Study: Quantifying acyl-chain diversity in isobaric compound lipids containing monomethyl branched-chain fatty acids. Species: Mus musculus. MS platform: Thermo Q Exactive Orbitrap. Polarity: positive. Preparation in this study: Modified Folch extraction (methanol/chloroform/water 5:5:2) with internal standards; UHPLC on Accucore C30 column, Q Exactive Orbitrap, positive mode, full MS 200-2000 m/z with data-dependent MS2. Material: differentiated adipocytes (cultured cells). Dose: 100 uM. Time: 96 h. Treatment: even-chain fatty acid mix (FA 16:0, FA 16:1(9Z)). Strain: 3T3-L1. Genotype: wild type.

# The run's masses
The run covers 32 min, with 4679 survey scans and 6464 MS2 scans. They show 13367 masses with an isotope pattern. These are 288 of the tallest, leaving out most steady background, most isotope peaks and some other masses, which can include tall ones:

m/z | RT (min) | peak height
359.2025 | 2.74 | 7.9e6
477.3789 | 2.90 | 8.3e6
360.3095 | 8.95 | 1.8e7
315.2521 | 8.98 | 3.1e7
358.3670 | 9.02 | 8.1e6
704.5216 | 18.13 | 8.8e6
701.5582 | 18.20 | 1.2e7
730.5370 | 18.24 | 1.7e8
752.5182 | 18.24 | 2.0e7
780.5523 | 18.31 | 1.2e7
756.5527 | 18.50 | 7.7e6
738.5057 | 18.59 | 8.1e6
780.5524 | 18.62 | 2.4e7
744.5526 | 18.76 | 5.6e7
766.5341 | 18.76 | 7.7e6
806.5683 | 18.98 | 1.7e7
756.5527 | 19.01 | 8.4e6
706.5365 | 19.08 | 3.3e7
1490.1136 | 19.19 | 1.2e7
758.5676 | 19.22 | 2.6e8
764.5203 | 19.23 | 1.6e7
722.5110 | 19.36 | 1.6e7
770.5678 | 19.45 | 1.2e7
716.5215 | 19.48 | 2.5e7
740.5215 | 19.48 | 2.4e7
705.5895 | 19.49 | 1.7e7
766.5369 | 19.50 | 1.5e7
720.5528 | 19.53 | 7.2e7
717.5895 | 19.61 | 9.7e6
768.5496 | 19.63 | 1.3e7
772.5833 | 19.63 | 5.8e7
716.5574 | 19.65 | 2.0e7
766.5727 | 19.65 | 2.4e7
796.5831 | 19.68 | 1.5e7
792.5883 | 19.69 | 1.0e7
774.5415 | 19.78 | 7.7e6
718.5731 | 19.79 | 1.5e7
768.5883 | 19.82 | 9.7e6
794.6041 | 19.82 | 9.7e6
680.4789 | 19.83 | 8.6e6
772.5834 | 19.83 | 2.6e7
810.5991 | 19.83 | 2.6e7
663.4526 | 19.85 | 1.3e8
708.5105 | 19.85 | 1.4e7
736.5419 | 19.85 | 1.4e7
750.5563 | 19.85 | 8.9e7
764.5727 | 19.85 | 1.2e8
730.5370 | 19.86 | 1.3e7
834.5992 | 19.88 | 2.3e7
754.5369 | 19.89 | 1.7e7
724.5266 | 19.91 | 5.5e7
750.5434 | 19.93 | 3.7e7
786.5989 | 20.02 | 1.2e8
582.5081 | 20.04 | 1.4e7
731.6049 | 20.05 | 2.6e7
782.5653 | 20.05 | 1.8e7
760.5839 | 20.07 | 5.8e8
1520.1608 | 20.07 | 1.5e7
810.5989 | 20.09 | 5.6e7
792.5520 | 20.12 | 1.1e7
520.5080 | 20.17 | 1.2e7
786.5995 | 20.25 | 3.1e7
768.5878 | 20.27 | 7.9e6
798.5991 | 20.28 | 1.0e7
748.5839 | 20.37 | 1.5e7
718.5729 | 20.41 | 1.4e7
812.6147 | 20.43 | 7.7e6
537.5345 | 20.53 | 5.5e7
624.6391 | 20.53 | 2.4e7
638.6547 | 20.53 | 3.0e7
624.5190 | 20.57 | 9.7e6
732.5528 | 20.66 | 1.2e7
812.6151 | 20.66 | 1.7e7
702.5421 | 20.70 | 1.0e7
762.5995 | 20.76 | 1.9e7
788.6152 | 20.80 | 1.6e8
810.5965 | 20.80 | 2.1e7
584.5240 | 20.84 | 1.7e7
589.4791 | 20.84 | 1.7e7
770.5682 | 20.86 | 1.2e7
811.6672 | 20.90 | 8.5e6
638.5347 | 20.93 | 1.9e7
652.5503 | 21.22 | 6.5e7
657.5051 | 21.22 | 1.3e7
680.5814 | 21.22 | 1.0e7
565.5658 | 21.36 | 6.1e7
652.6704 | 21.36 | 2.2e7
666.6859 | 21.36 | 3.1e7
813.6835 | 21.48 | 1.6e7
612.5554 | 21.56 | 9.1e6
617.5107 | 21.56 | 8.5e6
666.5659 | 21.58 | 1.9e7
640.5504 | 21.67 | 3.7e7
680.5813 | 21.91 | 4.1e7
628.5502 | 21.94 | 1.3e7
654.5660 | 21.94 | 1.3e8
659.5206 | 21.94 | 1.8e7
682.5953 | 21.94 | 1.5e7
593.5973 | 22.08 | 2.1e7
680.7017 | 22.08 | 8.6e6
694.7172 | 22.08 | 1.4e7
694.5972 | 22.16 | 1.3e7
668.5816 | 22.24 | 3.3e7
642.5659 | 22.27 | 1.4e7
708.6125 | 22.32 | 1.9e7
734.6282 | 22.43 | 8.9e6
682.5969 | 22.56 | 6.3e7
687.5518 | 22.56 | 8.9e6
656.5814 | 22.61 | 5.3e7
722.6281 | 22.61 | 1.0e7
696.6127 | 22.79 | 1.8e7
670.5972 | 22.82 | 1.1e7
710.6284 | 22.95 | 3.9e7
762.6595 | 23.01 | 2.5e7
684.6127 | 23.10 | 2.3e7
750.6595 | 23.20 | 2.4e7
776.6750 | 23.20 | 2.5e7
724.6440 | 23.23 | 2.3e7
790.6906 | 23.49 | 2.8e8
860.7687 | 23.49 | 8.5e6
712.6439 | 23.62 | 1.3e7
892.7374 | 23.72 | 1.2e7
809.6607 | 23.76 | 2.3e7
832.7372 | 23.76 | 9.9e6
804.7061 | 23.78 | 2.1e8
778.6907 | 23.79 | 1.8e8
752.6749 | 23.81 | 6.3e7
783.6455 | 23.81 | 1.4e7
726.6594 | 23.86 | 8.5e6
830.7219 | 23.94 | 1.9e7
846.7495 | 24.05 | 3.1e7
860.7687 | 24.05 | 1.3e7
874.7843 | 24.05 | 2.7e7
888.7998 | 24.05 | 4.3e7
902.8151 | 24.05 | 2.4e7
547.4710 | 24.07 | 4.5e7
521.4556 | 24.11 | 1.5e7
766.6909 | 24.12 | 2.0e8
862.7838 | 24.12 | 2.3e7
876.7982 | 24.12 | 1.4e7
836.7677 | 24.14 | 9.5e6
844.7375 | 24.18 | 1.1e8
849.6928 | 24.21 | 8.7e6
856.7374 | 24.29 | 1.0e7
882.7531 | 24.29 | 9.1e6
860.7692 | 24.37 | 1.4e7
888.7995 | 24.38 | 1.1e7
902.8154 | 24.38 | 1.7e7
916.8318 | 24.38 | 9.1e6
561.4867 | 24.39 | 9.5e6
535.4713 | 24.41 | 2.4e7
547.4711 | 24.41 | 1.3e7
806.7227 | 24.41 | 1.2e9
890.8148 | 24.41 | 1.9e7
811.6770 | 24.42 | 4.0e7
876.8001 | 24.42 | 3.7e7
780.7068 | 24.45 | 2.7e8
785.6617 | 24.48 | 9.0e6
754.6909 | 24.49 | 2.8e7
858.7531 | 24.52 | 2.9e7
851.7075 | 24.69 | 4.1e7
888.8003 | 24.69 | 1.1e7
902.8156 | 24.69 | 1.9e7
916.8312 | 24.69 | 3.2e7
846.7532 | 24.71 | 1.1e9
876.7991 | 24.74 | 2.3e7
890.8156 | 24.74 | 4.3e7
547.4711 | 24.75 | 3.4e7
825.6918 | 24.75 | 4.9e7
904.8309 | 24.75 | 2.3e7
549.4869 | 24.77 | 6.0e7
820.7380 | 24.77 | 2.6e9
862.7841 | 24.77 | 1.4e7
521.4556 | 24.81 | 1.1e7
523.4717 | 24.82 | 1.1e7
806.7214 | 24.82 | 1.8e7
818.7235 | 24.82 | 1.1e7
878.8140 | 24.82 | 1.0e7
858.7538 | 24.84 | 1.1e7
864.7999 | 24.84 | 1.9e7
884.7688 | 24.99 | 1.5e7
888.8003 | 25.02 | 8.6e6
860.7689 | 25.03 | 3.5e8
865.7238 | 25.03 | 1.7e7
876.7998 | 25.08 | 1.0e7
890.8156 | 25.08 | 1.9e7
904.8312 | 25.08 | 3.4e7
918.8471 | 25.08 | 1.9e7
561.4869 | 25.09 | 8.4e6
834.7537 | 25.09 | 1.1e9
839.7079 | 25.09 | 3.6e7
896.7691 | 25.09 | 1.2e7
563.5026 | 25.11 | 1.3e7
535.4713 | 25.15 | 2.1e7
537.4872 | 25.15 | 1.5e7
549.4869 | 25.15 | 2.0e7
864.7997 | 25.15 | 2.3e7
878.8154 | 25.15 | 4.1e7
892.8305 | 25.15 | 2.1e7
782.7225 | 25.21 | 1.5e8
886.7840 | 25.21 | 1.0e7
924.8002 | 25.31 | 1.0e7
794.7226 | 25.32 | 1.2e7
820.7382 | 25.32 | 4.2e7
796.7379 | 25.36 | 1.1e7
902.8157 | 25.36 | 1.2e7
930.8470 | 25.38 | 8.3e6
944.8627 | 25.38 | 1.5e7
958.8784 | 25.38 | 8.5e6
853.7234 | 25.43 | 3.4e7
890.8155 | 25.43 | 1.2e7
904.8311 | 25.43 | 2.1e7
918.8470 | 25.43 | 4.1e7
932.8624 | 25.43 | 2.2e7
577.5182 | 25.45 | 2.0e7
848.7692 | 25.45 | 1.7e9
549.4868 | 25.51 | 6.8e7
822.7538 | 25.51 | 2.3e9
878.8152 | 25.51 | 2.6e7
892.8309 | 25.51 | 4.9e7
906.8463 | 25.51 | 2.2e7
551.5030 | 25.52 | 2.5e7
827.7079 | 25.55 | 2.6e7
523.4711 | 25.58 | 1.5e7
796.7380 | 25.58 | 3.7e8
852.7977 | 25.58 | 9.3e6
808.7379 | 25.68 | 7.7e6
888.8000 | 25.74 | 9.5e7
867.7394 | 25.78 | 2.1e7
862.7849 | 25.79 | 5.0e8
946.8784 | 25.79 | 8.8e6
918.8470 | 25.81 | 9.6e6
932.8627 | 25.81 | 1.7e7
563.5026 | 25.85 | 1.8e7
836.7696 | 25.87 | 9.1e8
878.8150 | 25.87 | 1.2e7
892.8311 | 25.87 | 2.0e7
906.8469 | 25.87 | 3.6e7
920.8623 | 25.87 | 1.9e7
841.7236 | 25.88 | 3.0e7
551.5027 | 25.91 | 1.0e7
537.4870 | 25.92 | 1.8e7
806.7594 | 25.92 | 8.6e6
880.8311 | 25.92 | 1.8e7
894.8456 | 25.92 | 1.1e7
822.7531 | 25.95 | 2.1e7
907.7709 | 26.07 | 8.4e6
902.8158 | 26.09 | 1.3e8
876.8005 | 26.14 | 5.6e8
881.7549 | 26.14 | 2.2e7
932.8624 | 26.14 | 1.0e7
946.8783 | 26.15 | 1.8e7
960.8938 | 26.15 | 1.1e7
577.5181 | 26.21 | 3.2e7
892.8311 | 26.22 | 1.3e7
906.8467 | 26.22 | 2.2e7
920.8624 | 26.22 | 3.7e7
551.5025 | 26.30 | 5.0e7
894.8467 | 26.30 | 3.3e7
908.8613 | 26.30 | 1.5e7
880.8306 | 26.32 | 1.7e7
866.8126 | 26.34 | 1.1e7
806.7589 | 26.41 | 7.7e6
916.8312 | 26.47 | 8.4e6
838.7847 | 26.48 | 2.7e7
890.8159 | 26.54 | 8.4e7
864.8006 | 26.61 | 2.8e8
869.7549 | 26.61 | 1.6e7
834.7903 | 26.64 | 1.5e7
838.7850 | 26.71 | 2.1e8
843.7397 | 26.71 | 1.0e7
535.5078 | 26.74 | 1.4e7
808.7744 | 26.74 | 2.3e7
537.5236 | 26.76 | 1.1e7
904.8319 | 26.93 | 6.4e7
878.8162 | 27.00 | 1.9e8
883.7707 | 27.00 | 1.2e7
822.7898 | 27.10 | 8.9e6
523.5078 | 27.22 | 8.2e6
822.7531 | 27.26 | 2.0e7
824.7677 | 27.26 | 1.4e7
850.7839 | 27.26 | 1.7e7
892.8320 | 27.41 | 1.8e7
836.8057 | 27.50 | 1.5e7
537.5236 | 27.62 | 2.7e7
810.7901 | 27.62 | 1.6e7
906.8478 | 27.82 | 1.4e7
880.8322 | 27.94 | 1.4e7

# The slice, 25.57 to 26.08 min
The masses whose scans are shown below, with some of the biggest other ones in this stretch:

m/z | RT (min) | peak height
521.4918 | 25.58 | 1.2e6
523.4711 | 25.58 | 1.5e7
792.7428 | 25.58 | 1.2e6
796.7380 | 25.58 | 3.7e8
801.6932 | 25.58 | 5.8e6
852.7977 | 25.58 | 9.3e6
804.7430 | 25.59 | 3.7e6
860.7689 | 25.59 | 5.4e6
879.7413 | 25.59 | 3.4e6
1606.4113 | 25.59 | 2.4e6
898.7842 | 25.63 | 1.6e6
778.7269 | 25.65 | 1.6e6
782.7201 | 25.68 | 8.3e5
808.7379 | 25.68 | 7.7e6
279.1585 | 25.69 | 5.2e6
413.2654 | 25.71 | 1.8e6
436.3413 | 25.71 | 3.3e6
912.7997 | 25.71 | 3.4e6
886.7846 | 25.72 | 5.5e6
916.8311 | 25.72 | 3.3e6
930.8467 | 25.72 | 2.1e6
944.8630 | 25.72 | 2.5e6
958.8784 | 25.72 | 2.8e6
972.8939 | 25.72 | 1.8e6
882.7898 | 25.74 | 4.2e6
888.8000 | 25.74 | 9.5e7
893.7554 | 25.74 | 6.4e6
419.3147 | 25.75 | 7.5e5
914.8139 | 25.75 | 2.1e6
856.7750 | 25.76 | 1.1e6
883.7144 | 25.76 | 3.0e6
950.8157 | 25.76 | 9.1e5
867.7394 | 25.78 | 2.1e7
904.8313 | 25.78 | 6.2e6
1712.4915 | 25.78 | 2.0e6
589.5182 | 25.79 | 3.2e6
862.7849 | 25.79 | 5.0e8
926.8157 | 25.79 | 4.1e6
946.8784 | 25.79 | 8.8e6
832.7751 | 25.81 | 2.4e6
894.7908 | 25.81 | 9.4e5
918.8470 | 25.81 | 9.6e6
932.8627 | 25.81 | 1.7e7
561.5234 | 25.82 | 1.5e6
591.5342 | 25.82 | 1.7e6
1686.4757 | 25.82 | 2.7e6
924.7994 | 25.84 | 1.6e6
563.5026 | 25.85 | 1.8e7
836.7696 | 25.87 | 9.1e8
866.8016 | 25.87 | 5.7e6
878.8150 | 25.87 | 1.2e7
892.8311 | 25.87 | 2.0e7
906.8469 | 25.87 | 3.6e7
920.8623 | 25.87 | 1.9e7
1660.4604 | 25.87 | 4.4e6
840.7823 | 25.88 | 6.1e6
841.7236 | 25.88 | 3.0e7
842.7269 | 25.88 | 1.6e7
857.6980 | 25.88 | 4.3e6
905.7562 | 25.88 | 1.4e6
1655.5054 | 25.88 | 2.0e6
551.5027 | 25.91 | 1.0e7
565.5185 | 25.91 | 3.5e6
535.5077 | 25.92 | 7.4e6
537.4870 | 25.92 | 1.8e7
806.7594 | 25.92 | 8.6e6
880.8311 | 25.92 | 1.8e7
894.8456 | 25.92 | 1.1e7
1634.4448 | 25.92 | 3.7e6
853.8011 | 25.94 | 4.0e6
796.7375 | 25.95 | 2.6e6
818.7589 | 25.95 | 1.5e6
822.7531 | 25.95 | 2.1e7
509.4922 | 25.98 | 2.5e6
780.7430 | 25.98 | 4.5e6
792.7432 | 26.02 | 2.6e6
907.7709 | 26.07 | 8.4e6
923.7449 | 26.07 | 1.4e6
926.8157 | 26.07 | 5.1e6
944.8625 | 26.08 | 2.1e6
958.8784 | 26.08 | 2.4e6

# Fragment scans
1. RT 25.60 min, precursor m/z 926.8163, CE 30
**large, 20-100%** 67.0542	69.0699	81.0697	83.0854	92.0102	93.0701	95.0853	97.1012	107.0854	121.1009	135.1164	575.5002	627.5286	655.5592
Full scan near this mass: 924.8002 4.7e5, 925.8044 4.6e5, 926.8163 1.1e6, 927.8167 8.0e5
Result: Ion formula probably C59H108NO6+.
Fragment ions: m/z 575.5002 C37H67O4+; m/z 135.1164 C10H15+; m/z 121.1009 C9H13+; m/z 107.0854 C8H11+; m/z 97.1012 C7H13+; m/z 95.0853 C7H11+; m/z 93.0701 C7H9+; m/z 83.0854 C6H11+; m/z 81.0697 C6H9+; m/z 69.0699 C5H9+; m/z 67.0542 C5H7+

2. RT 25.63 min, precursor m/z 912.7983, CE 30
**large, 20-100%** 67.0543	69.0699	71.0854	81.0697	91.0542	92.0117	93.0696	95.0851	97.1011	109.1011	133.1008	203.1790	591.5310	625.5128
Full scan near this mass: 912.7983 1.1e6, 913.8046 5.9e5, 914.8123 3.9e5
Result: C58H106NO6+; most likely C58H102O6 as [M+NH4]+. No structure assigned. Estimated probability 0.92. Likely class: Glycerolipids.
Fragment ions: m/z 203.1790 C15H23+; m/z 133.1008 C10H13+; m/z 109.1011 C8H13+; m/z 97.1011 C7H13+; m/z 95.0851 C7H11+; m/z 93.0696 C7H9+; m/z 91.0542 C7H7+; m/z 81.0697 C6H9+; m/z 71.0854 C5H11+; m/z 69.0699 C5H9+; m/z 67.0543 C5H7+

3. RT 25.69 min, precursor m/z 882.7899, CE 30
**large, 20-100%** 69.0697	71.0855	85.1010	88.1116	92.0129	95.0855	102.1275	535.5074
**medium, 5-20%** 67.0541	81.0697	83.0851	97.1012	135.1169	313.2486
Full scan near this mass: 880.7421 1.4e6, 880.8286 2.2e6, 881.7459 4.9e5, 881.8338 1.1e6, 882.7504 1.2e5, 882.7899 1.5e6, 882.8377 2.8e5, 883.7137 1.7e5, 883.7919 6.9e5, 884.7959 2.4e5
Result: Ion formula C57H104NO5+; adduct and structure open. Estimated probability 0.97. Likely class: Glycerolipids.
Fragment ions: m/z 535.5074 C35H67O3+; m/z 135.1169 C10H15+; m/z 97.1012 C7H13+; m/z 95.0855 C7H11+; m/z 85.1010 C6H13+; m/z 83.0851 C6H11+; m/z 81.0697 C6H9+; m/z 71.0855 C5H11+; m/z 69.0697 C5H9+; m/z 67.0541 C5H7+

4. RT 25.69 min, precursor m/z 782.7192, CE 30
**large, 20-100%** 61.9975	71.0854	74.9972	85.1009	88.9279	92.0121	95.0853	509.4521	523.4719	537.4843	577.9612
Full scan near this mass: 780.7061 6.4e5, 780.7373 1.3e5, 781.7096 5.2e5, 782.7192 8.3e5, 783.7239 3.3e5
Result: triacylglycerol; TG 45:0; C48H92O6; [M+NH4]+. Only the total of carbons and double bonds is known.
Fragment ions: m/z 523.4719 C33H63O4+; m/z 95.0853 C7H11+; m/z 85.1009 C6H13+; m/z 71.0854 C5H11+

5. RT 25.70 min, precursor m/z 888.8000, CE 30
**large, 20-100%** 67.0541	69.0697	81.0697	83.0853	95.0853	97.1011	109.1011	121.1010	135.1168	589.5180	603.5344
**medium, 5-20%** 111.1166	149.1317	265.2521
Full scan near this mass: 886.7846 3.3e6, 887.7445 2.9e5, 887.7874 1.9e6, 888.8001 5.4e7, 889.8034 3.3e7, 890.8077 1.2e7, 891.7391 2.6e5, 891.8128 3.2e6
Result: Lipid: TG 53:3 (C56H102O6, [M+NH4]+). Sum composition; the individual chains are not resolved.
Fragment ions: m/z 603.5344 C39H71O4+; m/z 589.5180 C38H69O4+; m/z 265.2521 C18H33O+; m/z 149.1317 C11H17+; m/z 135.1168 C10H15+; m/z 121.1010 C9H13+; m/z 111.1166 C8H15+; m/z 109.1011 C8H13+; m/z 97.1011 C7H13+; m/z 95.0853 C7H11+; m/z 83.0853 C6H11+; m/z 81.0697 C6H9+; m/z 69.0697 C5H9+; m/z 67.0541 C5H7+

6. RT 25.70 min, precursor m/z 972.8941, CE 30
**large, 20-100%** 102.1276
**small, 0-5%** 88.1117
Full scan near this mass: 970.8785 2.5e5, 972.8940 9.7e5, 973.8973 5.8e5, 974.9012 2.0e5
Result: Ion formula probably C62H118NO6+. Estimated probability 0.83. Likely class: Glycerolipids.

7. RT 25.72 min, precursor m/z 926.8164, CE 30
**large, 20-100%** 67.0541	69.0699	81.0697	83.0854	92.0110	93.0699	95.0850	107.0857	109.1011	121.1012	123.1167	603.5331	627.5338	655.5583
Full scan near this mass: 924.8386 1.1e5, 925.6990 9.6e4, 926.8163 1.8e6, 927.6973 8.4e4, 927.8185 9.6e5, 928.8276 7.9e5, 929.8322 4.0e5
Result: Ion formula probably C59H108NO6+.
Fragment ions: m/z 627.5338 C41H71O4+; m/z 603.5331 C39H71O4+; m/z 123.1167 C9H15+; m/z 121.1012 C9H13+; m/z 109.1011 C8H13+; m/z 107.0857 C8H11+; m/z 95.0850 C7H11+; m/z 93.0699 C7H9+; m/z 83.0854 C6H11+; m/z 81.0697 C6H9+; m/z 69.0699 C5H9+; m/z 67.0541 C5H7+

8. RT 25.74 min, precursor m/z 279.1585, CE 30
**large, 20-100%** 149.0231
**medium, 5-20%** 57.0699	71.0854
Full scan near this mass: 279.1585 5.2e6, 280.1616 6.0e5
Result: [M+H]+ of C16H22O4; best candidate, uncertain: MEHP, CCCCC(CC)COC(=O)c1ccccc1C(=O)O. Estimated probability 0.67. Likely class: Benzene and substituted derivatives.
Fragment ions: m/z 149.0231 C8H5O3+; m/z 71.0854 C5H11+; m/z 57.0699 C4H9+
Ranked candidates for C16H22O4 [M+H]+: MEHP, CCCCC(CC)COC(=O)c1ccccc1C(=O)O: 0.67; Octyl hydrogen phthalate, CCCCCCCCOC(=O)c1ccccc1C(=O)O: 0.04; something else: 0.29

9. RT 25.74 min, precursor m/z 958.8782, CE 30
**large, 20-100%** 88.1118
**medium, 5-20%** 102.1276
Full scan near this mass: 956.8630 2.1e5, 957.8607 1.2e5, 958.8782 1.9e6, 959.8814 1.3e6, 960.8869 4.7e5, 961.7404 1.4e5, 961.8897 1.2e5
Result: Ion formula probably C61H116NO6+. Estimated probability 0.81.

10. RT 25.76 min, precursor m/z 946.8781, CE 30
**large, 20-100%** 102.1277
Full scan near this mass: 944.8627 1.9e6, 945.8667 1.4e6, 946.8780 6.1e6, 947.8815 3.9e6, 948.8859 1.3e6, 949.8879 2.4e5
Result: Ion formula probably C60H116NO6+. Estimated probability 0.83.

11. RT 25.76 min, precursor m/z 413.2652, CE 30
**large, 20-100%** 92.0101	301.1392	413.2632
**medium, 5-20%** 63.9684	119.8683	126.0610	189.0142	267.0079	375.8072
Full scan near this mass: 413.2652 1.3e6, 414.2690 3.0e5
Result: Ion formula probably C24H38NaO4+.

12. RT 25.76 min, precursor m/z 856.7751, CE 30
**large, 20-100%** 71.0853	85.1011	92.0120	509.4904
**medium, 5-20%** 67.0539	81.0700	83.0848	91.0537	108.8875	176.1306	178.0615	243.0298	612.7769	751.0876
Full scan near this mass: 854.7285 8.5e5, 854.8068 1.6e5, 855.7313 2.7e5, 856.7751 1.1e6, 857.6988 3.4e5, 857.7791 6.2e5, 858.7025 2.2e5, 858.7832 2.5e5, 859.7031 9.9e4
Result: Ion formula probably C55H102NO5+. A better scan would help confirm this. Estimated probability 0.86.
Fragment ions: m/z 509.4904 C33H65O3+; m/z 178.0615 C10H10O3+•; m/z 91.0537 C7H7+; m/z 85.1011 C6H13+; m/z 83.0848 C6H11+; m/z 81.0700 C6H9+; m/z 71.0853 C5H11+; m/z 67.0539 C5H7+

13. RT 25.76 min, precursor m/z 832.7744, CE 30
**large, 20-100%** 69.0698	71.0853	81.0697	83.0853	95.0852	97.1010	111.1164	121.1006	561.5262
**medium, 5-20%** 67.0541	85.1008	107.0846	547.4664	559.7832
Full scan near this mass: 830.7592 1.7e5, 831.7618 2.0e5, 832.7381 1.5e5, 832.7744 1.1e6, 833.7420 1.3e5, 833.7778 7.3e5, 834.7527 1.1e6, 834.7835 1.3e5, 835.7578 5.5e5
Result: C53H102NO5+; most likely C53H98O5 as [M+NH4]+. No structure assigned. Estimated probability 0.89. Likely class: Glycerolipids.
Fragment ions: m/z 121.1006 C9H13+; m/z 111.1164 C8H15+; m/z 107.0846 C8H11+; m/z 97.1010 C7H13+; m/z 95.0852 C7H11+; m/z 85.1008 C6H13+; m/z 83.0853 C6H11+; m/z 81.0697 C6H9+; m/z 71.0853 C5H11+; m/z 69.0698 C5H9+; m/z 67.0541 C5H7+

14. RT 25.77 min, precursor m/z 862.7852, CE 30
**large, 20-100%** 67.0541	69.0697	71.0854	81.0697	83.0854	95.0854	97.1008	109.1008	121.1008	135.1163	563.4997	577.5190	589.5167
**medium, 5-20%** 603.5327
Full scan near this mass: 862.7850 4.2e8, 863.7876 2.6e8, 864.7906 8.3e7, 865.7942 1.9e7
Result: Lipid: TG 51:2 (C54H100O6, [M+NH4]+).
Fragment ions: m/z 603.5327 C39H71O4+; m/z 589.5167 C38H69O4+; m/z 577.5190 C37H69O4+; m/z 135.1163 C10H15+; m/z 121.1008 C9H13+; m/z 109.1008 C8H13+; m/z 97.1008 C7H13+; m/z 95.0854 C7H11+; m/z 83.0854 C6H11+; m/z 81.0697 C6H9+; m/z 71.0854 C5H11+; m/z 69.0697 C5H9+; m/z 67.0541 C5H7+

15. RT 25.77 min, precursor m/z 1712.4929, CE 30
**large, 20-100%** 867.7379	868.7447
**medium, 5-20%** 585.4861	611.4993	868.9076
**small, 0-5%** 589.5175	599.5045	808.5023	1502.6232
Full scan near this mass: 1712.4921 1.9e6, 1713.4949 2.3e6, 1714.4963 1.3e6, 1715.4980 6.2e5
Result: Appears at about the same time as scan 14, and together they fit one molecule, C54H100O6, as [M+NH4]+ there and [2M+Na]+ here. That would make the ion C108H200NaO12+.

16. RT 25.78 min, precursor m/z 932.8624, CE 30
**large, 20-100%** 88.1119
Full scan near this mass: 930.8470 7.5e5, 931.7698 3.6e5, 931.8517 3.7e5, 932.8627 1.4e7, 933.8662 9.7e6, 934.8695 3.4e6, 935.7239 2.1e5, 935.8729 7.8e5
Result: Ion formula probably C59H114NO6+. Estimated probability 0.83.

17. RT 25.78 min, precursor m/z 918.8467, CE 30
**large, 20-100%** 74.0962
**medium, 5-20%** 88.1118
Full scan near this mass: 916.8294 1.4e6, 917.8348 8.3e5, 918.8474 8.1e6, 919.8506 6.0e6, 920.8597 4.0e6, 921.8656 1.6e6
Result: Ion formula probably C58H112NO6+. Estimated probability 0.76.

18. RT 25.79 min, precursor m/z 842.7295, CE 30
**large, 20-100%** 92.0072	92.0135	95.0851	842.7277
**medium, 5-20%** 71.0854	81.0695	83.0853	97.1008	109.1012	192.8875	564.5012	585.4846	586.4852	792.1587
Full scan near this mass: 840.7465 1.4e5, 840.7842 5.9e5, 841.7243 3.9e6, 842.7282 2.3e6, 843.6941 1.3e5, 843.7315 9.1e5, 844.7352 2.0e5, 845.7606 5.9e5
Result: Ion formula C52H98NaO6+; adduct and structure open. The selected precursor is its M+1 isotope peak.

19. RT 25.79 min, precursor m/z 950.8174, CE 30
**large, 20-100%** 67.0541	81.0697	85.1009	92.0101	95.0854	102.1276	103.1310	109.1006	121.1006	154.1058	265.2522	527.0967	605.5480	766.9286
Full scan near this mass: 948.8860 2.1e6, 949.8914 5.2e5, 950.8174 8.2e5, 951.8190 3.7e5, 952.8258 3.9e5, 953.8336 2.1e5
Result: Ion formula probably C61H108NO6+. Estimated probability 0.51.
Fragment ions: m/z 605.5480 C39H73O4+; m/z 265.2522 C18H33O+; m/z 121.1006 C9H13+; m/z 109.1006 C8H13+; m/z 95.0854 C7H11+; m/z 85.1009 C6H13+; m/z 81.0697 C6H9+; m/z 67.0541 C5H7+

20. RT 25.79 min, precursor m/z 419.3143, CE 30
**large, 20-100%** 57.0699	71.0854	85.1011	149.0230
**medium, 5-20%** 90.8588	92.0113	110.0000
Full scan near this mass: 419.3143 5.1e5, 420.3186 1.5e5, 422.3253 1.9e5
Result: C26H43O4+; most likely C26H42O4 as [M+H]+. No structure assigned. Estimated probability 0.97. Likely class: Benzene and substituted derivatives.
Fragment ions: m/z 149.0230 C8H5O3+; m/z 85.1011 C6H13+; m/z 71.0854 C5H11+; m/z 57.0699 C4H9+

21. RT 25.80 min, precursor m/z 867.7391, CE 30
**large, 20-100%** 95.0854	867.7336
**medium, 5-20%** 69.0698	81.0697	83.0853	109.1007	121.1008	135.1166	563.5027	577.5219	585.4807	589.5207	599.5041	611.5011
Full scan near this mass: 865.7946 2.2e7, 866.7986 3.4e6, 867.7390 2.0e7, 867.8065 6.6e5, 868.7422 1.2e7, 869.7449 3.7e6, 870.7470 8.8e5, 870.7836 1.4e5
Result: Elutes with scan 14, and together they fit one molecule, C54H100O6, as [M+NH4]+ there and [M+Na]+ here. Without that clue: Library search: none. Formula: undetermined. Low-mass fragments fit 135.1166 C10H15+, 121.1008 C9H13+, 109.1007 C8H13+, 95.0854 C7H11+, 83.0853 C6H11+, 81.0697 C6H9+, 69.0698 C5H9+.

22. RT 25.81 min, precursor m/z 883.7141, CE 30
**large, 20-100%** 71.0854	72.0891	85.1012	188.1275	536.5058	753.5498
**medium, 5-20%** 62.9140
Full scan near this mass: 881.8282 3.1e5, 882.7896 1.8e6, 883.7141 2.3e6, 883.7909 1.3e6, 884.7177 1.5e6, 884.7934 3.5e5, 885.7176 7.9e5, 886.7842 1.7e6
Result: Elutes with scan 14, and the two masses fit one molecule, C54H100O6, as [M+NH4]+ there and [M+K]+ here. So this ion is probably C54H100KO6+.
Fragment ions: m/z 85.1012 C6H13+; m/z 71.0854 C5H11+

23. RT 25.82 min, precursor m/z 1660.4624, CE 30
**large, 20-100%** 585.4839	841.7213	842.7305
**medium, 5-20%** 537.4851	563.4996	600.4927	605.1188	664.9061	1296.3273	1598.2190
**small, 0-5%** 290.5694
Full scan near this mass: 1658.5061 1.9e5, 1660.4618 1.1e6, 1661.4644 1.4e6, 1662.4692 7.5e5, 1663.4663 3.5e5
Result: Ion formula probably C104H196NaO12+. Another ion of the same compound would help confirm this. Much of the strong signal is not assigned to this ion.

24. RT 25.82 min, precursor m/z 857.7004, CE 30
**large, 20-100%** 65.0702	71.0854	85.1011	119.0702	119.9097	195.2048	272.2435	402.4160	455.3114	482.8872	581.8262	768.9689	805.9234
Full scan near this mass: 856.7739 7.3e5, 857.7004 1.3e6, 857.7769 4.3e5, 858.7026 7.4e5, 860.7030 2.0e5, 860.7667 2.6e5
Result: Ion formula C52H98KO6+; adduct and structure open. Another ion of the same compound would help confirm this. Much of the strong signal is not assigned to this ion.

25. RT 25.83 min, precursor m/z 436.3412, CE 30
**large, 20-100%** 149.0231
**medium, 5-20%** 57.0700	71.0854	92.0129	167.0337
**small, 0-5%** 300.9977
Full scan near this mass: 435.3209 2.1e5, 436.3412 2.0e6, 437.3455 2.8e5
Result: C26H46NO4+; most likely C26H42O4 as [M+NH4]+. No structure assigned. Estimated probability 0.92. Likely class: Benzene and substituted derivatives.
Fragment ions: m/z 167.0337 C8H7O4+; m/z 149.0231 C8H5O3+; m/z 71.0854 C5H11+; m/z 57.0700 C4H9+
Ranked candidates for C26H42O4 [M+NH4]+: Dinonyl phthalate, CCCCCCCCCOC(=O)c1ccccc1C(=O)OCCCCCCCCC: 0.11; Octyl decyl phthalate, CCCCCCCCCCOC(=O)c1ccccc1C(=O)OCCCCCCCC: 0.05; 1-O-heptyl 2-O-undecyl benzene-1,2-dicarboxylate, CCCCCCCCCCCOC(=O)c1ccccc1C(=O)OCCCCCCC: 0.04; bis(2-ethylheptyl) benzene-1,2-dicarboxylate, CCCCCC(CC)COC(=O)c1ccccc1C(=O)OCC(CC)CCCCC: 0.03; something else: 0.77

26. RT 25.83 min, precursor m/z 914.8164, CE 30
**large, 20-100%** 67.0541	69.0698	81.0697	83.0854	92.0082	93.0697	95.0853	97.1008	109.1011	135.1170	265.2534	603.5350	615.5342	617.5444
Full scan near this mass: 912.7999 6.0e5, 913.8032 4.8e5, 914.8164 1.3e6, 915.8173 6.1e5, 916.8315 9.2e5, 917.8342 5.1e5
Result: Ion formula C58H108NO6+; adduct and structure open. Estimated probability 0.99. Likely class: Glycerolipids.
Fragment ions: m/z 615.5342 C40H71O4+; m/z 603.5350 C39H71O4+; m/z 135.1170 C10H15+; m/z 109.1011 C8H13+; m/z 97.1008 C7H13+; m/z 95.0853 C7H11+; m/z 93.0697 C7H9+; m/z 83.0854 C6H11+; m/z 81.0697 C6H9+; m/z 69.0698 C5H9+; m/z 67.0541 C5H7+

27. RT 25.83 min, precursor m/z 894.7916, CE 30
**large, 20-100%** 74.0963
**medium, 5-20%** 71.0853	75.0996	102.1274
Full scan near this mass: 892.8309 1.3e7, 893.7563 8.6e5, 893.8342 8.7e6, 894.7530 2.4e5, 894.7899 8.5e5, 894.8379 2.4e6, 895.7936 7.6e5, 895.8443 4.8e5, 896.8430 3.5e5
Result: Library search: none. Formula: undetermined. Low-mass fragments fit 102.1274 C6H16N+, 74.0963 C4H12N+, 71.0853 C5H11+. The spectrum may be mixed.

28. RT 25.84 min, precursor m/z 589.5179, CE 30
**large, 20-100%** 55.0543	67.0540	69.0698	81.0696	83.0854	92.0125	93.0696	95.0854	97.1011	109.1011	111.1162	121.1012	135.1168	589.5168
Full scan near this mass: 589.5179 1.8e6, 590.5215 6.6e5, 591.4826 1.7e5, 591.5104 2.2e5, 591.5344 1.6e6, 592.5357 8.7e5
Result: Comes out with scan 14, whose fragments include this mass, so it may be a piece broken off in the ion source. Going by this scan only: C38H69O4+; most likely C38H70O5 as [M+H-H2O]+. No structure assigned. Estimated probability 0.86. Likely class: Glycerolipids.
Fragment ions: m/z 589.5168 C38H69O4+ precursor; m/z 135.1168 C10H15+; m/z 121.1012 C9H13+; m/z 111.1162 C8H15+; m/z 109.1011 C8H13+; m/z 97.1011 C7H13+; m/z 95.0854 C7H11+; m/z 93.0696 C7H9+; m/z 83.0854 C6H11+; m/z 81.0696 C6H9+; m/z 69.0698 C5H9+; m/z 67.0540 C5H7+; m/z 55.0543 C4H7+

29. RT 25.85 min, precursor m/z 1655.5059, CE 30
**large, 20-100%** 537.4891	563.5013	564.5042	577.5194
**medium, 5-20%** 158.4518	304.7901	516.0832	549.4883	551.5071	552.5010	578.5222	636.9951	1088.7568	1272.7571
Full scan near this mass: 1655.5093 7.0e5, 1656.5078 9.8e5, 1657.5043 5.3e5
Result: Ion formula probably C104H200NO12+. Another ion of the same compound would help confirm this. Much of the strong signal is not assigned to this ion.

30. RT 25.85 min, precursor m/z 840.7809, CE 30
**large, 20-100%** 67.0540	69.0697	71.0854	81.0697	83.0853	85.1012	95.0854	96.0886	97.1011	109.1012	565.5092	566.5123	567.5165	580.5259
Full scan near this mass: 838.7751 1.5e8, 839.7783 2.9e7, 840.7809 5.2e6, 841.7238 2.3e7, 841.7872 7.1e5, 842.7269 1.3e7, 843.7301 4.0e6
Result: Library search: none. Formula: undetermined. Low-mass fragments fit 109.1012 C8H13+, 97.1011 C7H13+, 95.0854 C7H11+, 85.1012 C6H13+, 83.0853 C6H11+, 81.0697 C6H9+, 71.0854 C5H11+, 69.0697 C5H9+, 67.0540 C5H7+.

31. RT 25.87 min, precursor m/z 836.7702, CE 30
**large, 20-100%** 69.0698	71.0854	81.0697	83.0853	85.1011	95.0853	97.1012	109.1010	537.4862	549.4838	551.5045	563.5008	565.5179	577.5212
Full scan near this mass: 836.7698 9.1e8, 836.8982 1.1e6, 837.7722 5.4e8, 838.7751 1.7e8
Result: Comes out with scan 24, and the two masses fit one molecule, C52H98O6, as [M+K]+ there and [M+NH4]+ here. triacylglycerol; TG 49:1; C52H98O6; [M+NH4]+.
Fragment ions: m/z 565.5179 C36H69O4+; m/z 563.5008 C36H67O4+; m/z 537.4862 C34H65O4+; m/z 109.1010 C8H13+; m/z 97.1012 C7H13+; m/z 95.0853 C7H11+; m/z 85.1011 C6H13+; m/z 83.0853 C6H11+; m/z 81.0697 C6H9+; m/z 71.0854 C5H11+; m/z 69.0698 C5H9+

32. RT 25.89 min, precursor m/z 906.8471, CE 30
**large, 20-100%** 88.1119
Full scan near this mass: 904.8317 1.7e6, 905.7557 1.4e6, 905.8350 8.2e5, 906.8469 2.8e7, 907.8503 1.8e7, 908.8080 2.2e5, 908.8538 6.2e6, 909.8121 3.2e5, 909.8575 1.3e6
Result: Ion formula probably C57H112NO6+. A better scan would help confirm this. Estimated probability 0.82.

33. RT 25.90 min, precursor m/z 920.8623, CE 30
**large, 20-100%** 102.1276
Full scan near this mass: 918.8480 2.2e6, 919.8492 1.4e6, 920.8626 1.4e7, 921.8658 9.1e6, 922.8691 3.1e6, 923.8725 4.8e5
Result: Ion formula probably C58H114NO6+. Estimated probability 0.78.

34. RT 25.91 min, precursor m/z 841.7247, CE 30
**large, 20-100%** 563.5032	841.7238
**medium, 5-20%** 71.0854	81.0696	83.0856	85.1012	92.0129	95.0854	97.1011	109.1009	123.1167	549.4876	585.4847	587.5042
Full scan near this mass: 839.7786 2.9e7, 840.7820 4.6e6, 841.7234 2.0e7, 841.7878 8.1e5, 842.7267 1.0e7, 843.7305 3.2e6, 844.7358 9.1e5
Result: Comes out with scan 31, and the two masses fit one molecule, C52H98O6, as [M+NH4]+ there and [M+Na]+ here. So this ion is probably C52H98NaO6+.
Fragment ions: m/z 841.7238 C52H98NaO6+ precursor; m/z 585.4847 C36H66NaO4+; m/z 563.5032 C36H67O4+; m/z 549.4876 C35H65O4+; m/z 123.1167 C9H15+; m/z 109.1009 C8H13+; m/z 97.1011 C7H13+; m/z 95.0854 C7H11+; m/z 85.1012 C6H13+; m/z 83.0856 C6H11+; m/z 81.0696 C6H9+; m/z 71.0854 C5H11+

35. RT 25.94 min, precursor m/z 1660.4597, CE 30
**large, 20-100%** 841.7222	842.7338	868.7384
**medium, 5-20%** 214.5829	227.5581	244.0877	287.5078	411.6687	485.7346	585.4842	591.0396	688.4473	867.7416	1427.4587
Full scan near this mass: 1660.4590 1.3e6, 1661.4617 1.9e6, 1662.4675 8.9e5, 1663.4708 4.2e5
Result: Elutes with scan 31, and together they fit one molecule, C52H98O6, as [M+NH4]+ there and [2M+Na]+ here. That would make the ion C104H196NaO12+.

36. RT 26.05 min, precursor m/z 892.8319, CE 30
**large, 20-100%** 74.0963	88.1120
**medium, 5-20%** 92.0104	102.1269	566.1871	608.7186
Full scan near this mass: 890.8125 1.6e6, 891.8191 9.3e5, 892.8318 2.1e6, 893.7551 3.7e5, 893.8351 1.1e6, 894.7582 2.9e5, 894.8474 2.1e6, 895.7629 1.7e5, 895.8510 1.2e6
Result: Ion formula probably C56H110NO6+. Estimated probability 0.84.

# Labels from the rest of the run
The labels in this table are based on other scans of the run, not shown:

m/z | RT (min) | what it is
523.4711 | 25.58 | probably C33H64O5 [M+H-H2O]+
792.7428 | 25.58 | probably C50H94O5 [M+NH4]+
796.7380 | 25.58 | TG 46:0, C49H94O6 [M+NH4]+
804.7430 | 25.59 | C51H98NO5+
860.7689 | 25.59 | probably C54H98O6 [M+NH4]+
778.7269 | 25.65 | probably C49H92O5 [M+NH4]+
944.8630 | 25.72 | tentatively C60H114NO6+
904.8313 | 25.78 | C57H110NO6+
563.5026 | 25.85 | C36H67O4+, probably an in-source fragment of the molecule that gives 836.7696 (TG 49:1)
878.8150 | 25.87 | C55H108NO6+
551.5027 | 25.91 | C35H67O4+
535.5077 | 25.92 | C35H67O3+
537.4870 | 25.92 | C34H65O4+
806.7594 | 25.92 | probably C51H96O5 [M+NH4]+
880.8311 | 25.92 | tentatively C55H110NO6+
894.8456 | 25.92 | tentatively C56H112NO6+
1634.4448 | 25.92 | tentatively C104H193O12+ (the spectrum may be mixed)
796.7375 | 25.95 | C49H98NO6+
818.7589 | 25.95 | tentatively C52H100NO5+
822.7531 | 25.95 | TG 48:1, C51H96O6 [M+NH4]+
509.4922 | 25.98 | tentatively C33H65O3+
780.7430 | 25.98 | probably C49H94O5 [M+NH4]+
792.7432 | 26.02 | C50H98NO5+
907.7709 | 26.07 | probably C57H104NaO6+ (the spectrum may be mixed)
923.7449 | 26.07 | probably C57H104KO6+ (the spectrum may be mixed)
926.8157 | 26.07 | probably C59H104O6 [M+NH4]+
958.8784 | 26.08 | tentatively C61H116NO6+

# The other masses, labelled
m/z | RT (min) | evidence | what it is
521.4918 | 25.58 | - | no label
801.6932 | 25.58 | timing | probably [M+Na]+ of the molecule that gives 796.7380 (TG 46:0)
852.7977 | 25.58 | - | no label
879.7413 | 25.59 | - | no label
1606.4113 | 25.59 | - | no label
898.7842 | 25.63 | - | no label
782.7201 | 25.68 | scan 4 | TG 45:0, C48H92O6 [M+NH4]+
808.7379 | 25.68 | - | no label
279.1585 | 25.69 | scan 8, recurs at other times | tentatively MEHP, C16H22O4 [M+H]+, usually a lab contaminant (perhaps background, or a peak's tail)
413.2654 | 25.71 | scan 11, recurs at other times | tentatively C24H38NaO4+ (perhaps background, or a peak's tail)
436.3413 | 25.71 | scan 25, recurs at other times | probably C26H42O4 [M+NH4]+ (perhaps background, or a peak's tail)
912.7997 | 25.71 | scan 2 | probably C58H102O6 [M+NH4]+
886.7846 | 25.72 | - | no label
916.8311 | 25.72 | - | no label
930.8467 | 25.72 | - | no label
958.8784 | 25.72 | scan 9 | tentatively C61H116NO6+
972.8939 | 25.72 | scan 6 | tentatively C62H118NO6+
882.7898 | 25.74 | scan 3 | C57H104NO5+
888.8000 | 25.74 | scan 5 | TG 53:3, C56H102O6 [M+NH4]+
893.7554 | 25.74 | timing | probably [M+Na]+ of the molecule that gives 888.8000 (TG 53:3)
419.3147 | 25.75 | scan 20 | probably C26H42O4 [M+H]+
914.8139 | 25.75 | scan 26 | C58H108NO6+
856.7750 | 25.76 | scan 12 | tentatively C55H102NO5+
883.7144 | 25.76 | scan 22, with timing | probably [M+K]+ of the molecule that gives 862.7849 (TG 51:2)
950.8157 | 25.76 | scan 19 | tentatively C61H108NO6+
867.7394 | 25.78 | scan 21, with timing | probably [M+Na]+ of the molecule that gives 862.7849 (TG 51:2)
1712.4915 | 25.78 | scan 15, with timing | probably [2M+Na]+ of the molecule that gives 862.7849 (TG 51:2)
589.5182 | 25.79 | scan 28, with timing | C38H69O4+, probably an in-source fragment of the molecule that gives 862.7849 (TG 51:2)
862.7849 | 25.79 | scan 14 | TG 51:2, C54H100O6 [M+NH4]+
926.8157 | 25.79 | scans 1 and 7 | tentatively C59H108NO6+
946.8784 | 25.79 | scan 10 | tentatively C60H116NO6+
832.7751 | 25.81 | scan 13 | probably C53H98O5 [M+NH4]+
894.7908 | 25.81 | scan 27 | no label
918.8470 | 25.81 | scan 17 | tentatively C58H112NO6+
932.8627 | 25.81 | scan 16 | tentatively C59H114NO6+
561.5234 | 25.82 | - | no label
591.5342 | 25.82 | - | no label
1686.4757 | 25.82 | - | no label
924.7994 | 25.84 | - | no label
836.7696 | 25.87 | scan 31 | TG 49:1, C52H98O6 [M+NH4]+
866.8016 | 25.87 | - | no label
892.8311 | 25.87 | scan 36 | tentatively C56H110NO6+
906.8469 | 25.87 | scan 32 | tentatively C57H112NO6+
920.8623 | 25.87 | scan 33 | tentatively C58H114NO6+
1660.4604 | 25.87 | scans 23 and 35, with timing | probably [2M+Na]+ of the molecule that gives 836.7696 (TG 49:1)
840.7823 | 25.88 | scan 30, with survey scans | probably an isotope peak of 836.7696
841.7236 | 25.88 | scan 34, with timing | probably [M+Na]+ of the molecule that gives 836.7696 (TG 49:1)
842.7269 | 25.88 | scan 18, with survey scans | probably an isotope peak of 841.7236
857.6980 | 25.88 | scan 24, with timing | probably [M+K]+ of the molecule that gives 836.7696 (TG 49:1)
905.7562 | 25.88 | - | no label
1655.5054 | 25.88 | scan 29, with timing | probably [2M+NH4]+ of the molecule that gives 836.7696 (TG 49:1)
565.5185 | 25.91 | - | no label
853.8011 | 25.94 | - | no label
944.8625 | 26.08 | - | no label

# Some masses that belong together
- At 25.58 min, 2 masses probably come from one molecule, TG 46:0 (C49H94O6): 796.7380 [M+NH4]+ and 801.6932 [M+Na]+.
- At 25.74 min, 2 masses probably come from one molecule, TG 53:3 (C56H102O6): 888.8000 [M+NH4]+ and 893.7554 [M+Na]+.
- At 25.79 min, 5 masses probably come from one molecule, TG 51:2 (C54H100O6): 862.7849 [M+NH4]+, 867.7394 [M+Na]+, 883.7144 [M+K]+, 1712.4915 [2M+Na]+ and 589.5182 fragment.
- At 25.87 min, 6 masses probably come from one molecule, TG 49:1 (C52H98O6): 836.7696 [M+NH4]+, 841.7236 [M+Na]+, 857.6980 [M+K]+, 1660.4604 [2M+Na]+, 1655.5054 [2M+NH4]+ and 563.5026 fragment.